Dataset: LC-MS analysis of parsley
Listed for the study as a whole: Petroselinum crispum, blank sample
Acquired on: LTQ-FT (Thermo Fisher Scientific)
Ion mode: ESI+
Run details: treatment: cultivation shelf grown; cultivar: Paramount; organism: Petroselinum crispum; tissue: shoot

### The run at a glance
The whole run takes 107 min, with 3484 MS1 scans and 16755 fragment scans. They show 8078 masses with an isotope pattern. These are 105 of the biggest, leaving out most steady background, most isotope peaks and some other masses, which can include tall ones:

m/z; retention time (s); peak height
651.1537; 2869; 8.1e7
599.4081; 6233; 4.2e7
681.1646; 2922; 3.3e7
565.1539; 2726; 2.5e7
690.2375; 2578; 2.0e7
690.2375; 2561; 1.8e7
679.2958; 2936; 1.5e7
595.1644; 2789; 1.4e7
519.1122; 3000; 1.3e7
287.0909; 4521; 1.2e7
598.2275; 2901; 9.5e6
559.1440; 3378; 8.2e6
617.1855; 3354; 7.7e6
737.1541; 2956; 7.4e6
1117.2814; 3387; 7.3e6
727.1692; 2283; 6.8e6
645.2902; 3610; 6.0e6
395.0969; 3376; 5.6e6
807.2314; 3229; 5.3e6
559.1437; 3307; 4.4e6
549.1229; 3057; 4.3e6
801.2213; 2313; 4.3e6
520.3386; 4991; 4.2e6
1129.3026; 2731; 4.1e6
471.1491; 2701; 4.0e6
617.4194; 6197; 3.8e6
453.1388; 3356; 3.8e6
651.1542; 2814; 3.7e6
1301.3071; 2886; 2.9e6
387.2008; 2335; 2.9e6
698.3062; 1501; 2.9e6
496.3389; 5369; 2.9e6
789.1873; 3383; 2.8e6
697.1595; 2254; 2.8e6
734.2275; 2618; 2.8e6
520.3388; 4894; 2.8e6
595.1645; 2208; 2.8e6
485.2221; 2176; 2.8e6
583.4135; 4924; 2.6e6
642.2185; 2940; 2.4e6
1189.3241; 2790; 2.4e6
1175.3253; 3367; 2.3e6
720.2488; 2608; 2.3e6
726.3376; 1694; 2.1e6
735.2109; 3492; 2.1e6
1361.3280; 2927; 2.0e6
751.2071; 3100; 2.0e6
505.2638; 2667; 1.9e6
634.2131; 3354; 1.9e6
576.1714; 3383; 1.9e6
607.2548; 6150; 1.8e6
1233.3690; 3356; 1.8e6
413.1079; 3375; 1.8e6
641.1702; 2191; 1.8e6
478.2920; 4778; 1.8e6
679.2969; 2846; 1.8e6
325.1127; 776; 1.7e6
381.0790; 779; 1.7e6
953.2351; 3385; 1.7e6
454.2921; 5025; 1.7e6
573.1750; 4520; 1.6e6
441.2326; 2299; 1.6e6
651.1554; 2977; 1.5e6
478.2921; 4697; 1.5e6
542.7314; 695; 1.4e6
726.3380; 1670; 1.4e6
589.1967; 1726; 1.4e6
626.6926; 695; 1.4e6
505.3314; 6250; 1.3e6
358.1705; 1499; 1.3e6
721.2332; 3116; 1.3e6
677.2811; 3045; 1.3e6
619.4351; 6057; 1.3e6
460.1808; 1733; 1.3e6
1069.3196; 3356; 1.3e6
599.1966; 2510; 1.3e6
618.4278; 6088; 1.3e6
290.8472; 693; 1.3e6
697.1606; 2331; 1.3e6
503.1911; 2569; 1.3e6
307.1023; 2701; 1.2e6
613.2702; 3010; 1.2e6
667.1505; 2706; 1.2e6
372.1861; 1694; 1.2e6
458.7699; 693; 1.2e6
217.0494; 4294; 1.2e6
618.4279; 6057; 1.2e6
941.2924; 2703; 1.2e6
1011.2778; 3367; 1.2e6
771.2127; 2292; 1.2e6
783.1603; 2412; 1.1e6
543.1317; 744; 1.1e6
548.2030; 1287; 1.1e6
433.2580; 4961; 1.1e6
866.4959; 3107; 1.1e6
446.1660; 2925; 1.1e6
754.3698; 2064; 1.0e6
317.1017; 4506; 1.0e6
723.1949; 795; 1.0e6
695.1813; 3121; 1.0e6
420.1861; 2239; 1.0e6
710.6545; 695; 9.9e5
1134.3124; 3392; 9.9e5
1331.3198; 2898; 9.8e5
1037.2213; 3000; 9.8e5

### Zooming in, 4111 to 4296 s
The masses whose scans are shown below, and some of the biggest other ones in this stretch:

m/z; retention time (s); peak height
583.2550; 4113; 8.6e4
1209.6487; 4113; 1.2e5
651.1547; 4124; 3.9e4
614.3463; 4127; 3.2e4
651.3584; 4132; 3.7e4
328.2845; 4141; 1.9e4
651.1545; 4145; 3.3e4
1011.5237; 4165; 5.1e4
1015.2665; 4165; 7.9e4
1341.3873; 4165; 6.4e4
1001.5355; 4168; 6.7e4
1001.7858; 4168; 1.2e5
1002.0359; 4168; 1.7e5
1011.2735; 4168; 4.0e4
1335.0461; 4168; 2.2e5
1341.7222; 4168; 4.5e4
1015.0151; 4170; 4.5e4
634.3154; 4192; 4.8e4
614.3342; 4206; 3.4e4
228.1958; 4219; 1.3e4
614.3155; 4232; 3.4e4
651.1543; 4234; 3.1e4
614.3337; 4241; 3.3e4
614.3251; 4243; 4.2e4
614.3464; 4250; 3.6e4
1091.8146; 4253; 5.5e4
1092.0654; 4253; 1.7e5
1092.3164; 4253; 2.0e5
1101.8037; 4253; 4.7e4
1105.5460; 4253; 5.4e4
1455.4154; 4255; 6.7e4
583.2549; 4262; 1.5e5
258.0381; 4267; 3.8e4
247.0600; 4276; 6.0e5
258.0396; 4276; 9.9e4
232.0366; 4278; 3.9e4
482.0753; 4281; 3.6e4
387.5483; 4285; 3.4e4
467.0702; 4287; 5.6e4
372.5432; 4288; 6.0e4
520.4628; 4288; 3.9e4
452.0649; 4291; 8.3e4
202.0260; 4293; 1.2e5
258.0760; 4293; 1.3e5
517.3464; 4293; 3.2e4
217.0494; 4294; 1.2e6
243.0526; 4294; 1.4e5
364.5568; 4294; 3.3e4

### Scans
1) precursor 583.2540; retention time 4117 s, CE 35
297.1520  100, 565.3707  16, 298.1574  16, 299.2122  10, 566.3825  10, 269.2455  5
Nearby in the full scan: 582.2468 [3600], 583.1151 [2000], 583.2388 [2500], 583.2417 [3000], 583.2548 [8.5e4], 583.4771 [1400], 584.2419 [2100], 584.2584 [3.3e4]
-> Tentative formulas, best first: C31H37F2N4O3S+ 0.13.

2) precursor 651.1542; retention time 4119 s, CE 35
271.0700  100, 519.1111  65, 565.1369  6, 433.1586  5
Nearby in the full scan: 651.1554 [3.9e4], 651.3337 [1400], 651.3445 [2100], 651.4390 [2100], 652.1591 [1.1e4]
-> Neutral losses: C5H8O4 to 519.1111. Tentative formulas, best first: C23H32N4O16P+ 0.13.

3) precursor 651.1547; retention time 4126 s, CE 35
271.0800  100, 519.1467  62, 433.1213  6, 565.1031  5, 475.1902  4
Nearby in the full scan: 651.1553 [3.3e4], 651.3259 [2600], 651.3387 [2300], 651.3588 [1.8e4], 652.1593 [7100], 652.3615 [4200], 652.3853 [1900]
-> Tentative formulas, best first: C23H32N4O16P+ 0.21.

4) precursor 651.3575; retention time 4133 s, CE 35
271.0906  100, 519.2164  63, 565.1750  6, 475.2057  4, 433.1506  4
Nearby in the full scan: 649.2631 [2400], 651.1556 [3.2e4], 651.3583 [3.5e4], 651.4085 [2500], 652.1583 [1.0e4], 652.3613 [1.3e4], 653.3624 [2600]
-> C37H44FN8O2+ fits the precursor's mass; [M+H]+ of C37H43FN8O2. Structure not assigned.
Assigned peaks:
  m/z 271.0906 C20H12F+
  m/z 433.1506 C24H17N8O+
  m/z 519.2164 C30H26FN7O+•

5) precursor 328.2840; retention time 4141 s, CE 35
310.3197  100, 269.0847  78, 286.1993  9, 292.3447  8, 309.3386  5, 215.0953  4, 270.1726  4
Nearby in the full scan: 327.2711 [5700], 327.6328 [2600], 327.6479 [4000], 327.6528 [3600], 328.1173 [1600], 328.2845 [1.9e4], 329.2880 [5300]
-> Tentative composition C19H38NO3+. Some main peaks are unassigned, so the spectrum may be mixed.

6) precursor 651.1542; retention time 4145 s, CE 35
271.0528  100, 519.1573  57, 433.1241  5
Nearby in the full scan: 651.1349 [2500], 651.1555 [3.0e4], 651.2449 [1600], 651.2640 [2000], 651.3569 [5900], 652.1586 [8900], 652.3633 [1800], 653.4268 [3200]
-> Tentative formulas, best first: C23H32N4O16P+ 0.11.

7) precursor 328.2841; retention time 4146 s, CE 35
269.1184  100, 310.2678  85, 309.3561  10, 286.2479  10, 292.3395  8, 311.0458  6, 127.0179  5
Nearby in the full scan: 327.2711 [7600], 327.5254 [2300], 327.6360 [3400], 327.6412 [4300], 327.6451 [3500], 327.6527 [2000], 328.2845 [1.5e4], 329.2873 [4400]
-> Tentative composition C19H38NO3+. Some main peaks are unassigned, so the spectrum may be mixed. The spectrum may be mixed.

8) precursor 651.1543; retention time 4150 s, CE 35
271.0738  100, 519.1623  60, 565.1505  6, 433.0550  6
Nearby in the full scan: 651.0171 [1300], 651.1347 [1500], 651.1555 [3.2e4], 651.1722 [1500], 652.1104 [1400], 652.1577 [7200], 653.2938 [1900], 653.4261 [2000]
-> Tentative formulas, best first: C23H32N4O16P+ 0.17.

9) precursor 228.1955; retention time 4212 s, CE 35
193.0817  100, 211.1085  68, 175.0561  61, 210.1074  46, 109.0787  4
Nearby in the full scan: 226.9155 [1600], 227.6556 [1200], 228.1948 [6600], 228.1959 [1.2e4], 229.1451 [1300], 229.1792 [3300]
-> Tentative composition C13H26NO2+. This scan alone may not settle the call. Some main peaks are unassigned, so the spectrum may be mixed.

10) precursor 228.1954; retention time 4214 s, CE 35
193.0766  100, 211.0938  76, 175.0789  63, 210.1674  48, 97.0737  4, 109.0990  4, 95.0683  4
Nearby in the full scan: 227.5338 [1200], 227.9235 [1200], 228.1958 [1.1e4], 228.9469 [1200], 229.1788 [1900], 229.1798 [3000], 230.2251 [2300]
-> Tentative composition C13H26NO2+. This scan alone may not settle the call. Some main peaks are unassigned, so the spectrum may be mixed.

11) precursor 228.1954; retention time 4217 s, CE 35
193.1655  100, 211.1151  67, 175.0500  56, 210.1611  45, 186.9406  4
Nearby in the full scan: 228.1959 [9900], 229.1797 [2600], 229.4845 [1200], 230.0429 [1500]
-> Tentative composition C13H26NO2+. Some main peaks are unassigned, so the spectrum may be mixed.

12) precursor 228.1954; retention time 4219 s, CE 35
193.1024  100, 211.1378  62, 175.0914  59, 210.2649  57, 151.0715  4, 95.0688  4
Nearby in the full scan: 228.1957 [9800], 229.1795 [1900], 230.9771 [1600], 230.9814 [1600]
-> Tentative composition C13H26NO2+. This scan alone may not settle the call. Some main peaks are unassigned, so the spectrum may be mixed.

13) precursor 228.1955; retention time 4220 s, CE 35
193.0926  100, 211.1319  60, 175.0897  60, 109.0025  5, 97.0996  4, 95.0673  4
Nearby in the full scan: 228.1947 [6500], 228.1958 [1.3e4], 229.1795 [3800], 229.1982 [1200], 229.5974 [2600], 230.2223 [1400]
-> Tentative composition C13H26NO2+. This scan alone may not settle the call. Some main peaks are unassigned, so the spectrum may be mixed.

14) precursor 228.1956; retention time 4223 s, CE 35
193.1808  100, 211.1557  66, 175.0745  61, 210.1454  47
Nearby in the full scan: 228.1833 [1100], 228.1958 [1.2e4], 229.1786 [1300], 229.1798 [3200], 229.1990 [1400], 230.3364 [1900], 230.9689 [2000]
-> Tentative composition C13H26NO2+.

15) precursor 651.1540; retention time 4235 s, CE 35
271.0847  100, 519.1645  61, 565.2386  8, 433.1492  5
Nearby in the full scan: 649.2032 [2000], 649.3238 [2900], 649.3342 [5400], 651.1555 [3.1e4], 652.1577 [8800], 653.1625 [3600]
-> Tentative formulas, best first: C23H32N4O16P+ 0.10.

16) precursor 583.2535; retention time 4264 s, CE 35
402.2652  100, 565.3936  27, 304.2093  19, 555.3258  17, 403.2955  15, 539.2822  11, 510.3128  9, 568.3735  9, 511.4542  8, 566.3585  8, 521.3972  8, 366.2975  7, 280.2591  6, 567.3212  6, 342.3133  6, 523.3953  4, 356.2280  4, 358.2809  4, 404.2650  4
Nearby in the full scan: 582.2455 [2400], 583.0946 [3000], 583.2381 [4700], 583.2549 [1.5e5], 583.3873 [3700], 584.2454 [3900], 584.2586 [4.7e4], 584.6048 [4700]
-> Tentative formulas, best first: C27H44N4O4PS2+ 0.26.

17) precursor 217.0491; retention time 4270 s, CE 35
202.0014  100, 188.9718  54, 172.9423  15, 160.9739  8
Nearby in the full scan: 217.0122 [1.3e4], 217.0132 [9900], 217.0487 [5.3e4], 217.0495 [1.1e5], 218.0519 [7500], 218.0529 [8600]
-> Ion formula C12H9O4+; adduct and structure open. This scan alone may not settle the call. Some main peaks are unassigned, so the spectrum may be mixed.

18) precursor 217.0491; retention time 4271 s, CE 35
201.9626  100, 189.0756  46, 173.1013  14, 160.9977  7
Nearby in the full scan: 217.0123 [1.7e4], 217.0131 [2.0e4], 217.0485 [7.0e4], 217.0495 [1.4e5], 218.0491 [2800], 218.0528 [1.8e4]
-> Ion formula C12H9O4+; adduct and structure open. This scan alone may not settle the call. Some main peaks are unassigned, so the spectrum may be mixed.

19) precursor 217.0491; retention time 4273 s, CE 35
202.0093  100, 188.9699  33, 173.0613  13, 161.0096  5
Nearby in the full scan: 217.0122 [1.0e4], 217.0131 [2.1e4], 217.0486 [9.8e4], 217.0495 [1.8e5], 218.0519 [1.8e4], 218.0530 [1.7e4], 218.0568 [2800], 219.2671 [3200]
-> Ion formula C12H9O4+; adduct and structure open. This scan alone may not settle the call. Some main peaks are unassigned, so the spectrum may be mixed.

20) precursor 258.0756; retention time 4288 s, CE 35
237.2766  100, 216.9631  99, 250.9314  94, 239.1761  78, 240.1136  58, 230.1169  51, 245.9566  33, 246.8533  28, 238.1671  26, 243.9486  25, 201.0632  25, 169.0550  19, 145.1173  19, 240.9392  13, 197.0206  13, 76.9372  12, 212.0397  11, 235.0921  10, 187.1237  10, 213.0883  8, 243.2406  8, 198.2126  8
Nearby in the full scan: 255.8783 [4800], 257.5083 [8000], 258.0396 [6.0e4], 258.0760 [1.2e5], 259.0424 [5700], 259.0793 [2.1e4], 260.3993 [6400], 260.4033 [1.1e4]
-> Tentative composition C14H12NO4+. This ion alone may not settle the call. Some main peaks are unassigned, so the spectrum may be mixed.

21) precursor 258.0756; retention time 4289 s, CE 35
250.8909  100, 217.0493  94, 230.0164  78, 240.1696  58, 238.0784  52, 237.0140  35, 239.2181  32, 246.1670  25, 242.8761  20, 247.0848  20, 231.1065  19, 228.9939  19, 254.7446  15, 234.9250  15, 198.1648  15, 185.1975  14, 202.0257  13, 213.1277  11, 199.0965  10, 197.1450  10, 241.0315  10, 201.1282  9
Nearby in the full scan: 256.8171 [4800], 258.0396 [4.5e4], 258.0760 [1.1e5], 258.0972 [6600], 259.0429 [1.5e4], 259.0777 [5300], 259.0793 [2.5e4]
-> Tentative composition C14H12NO4+. This ion alone may not settle the call. Some main peaks are unassigned, so the spectrum may be mixed.

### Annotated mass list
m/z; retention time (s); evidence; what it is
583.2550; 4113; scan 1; no label
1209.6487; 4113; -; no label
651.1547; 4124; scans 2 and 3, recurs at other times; no label (perhaps background, or a peak's tail)
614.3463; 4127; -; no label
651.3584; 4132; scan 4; probably C37H43FN8O2 [M+H]+
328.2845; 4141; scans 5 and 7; tentatively C19H38NO3+ (the spectrum may be mixed)
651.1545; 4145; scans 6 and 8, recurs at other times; no label (perhaps background, or a peak's tail)
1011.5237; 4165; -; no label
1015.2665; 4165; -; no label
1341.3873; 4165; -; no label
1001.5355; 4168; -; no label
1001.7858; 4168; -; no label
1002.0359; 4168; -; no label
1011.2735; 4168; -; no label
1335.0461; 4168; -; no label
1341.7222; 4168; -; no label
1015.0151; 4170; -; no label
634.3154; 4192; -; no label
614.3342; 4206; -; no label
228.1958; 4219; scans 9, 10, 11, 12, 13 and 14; tentatively C13H26NO2+ (the spectrum may be mixed)
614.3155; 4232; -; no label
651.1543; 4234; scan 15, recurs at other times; no label (perhaps background, or a peak's tail)
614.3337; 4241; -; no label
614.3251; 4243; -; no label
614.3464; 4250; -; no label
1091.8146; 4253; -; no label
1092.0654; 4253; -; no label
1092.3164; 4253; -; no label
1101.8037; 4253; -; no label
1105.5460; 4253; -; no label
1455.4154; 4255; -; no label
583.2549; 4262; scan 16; no label
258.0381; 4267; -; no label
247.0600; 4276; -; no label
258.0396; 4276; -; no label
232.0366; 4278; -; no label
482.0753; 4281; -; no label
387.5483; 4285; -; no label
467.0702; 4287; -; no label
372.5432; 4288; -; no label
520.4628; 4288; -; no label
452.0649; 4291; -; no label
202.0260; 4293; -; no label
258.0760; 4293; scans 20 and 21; tentatively C14H12NO4+ (the spectrum may be mixed)
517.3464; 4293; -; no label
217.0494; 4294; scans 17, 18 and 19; probably C12H9O4+ (the spectrum may be mixed)
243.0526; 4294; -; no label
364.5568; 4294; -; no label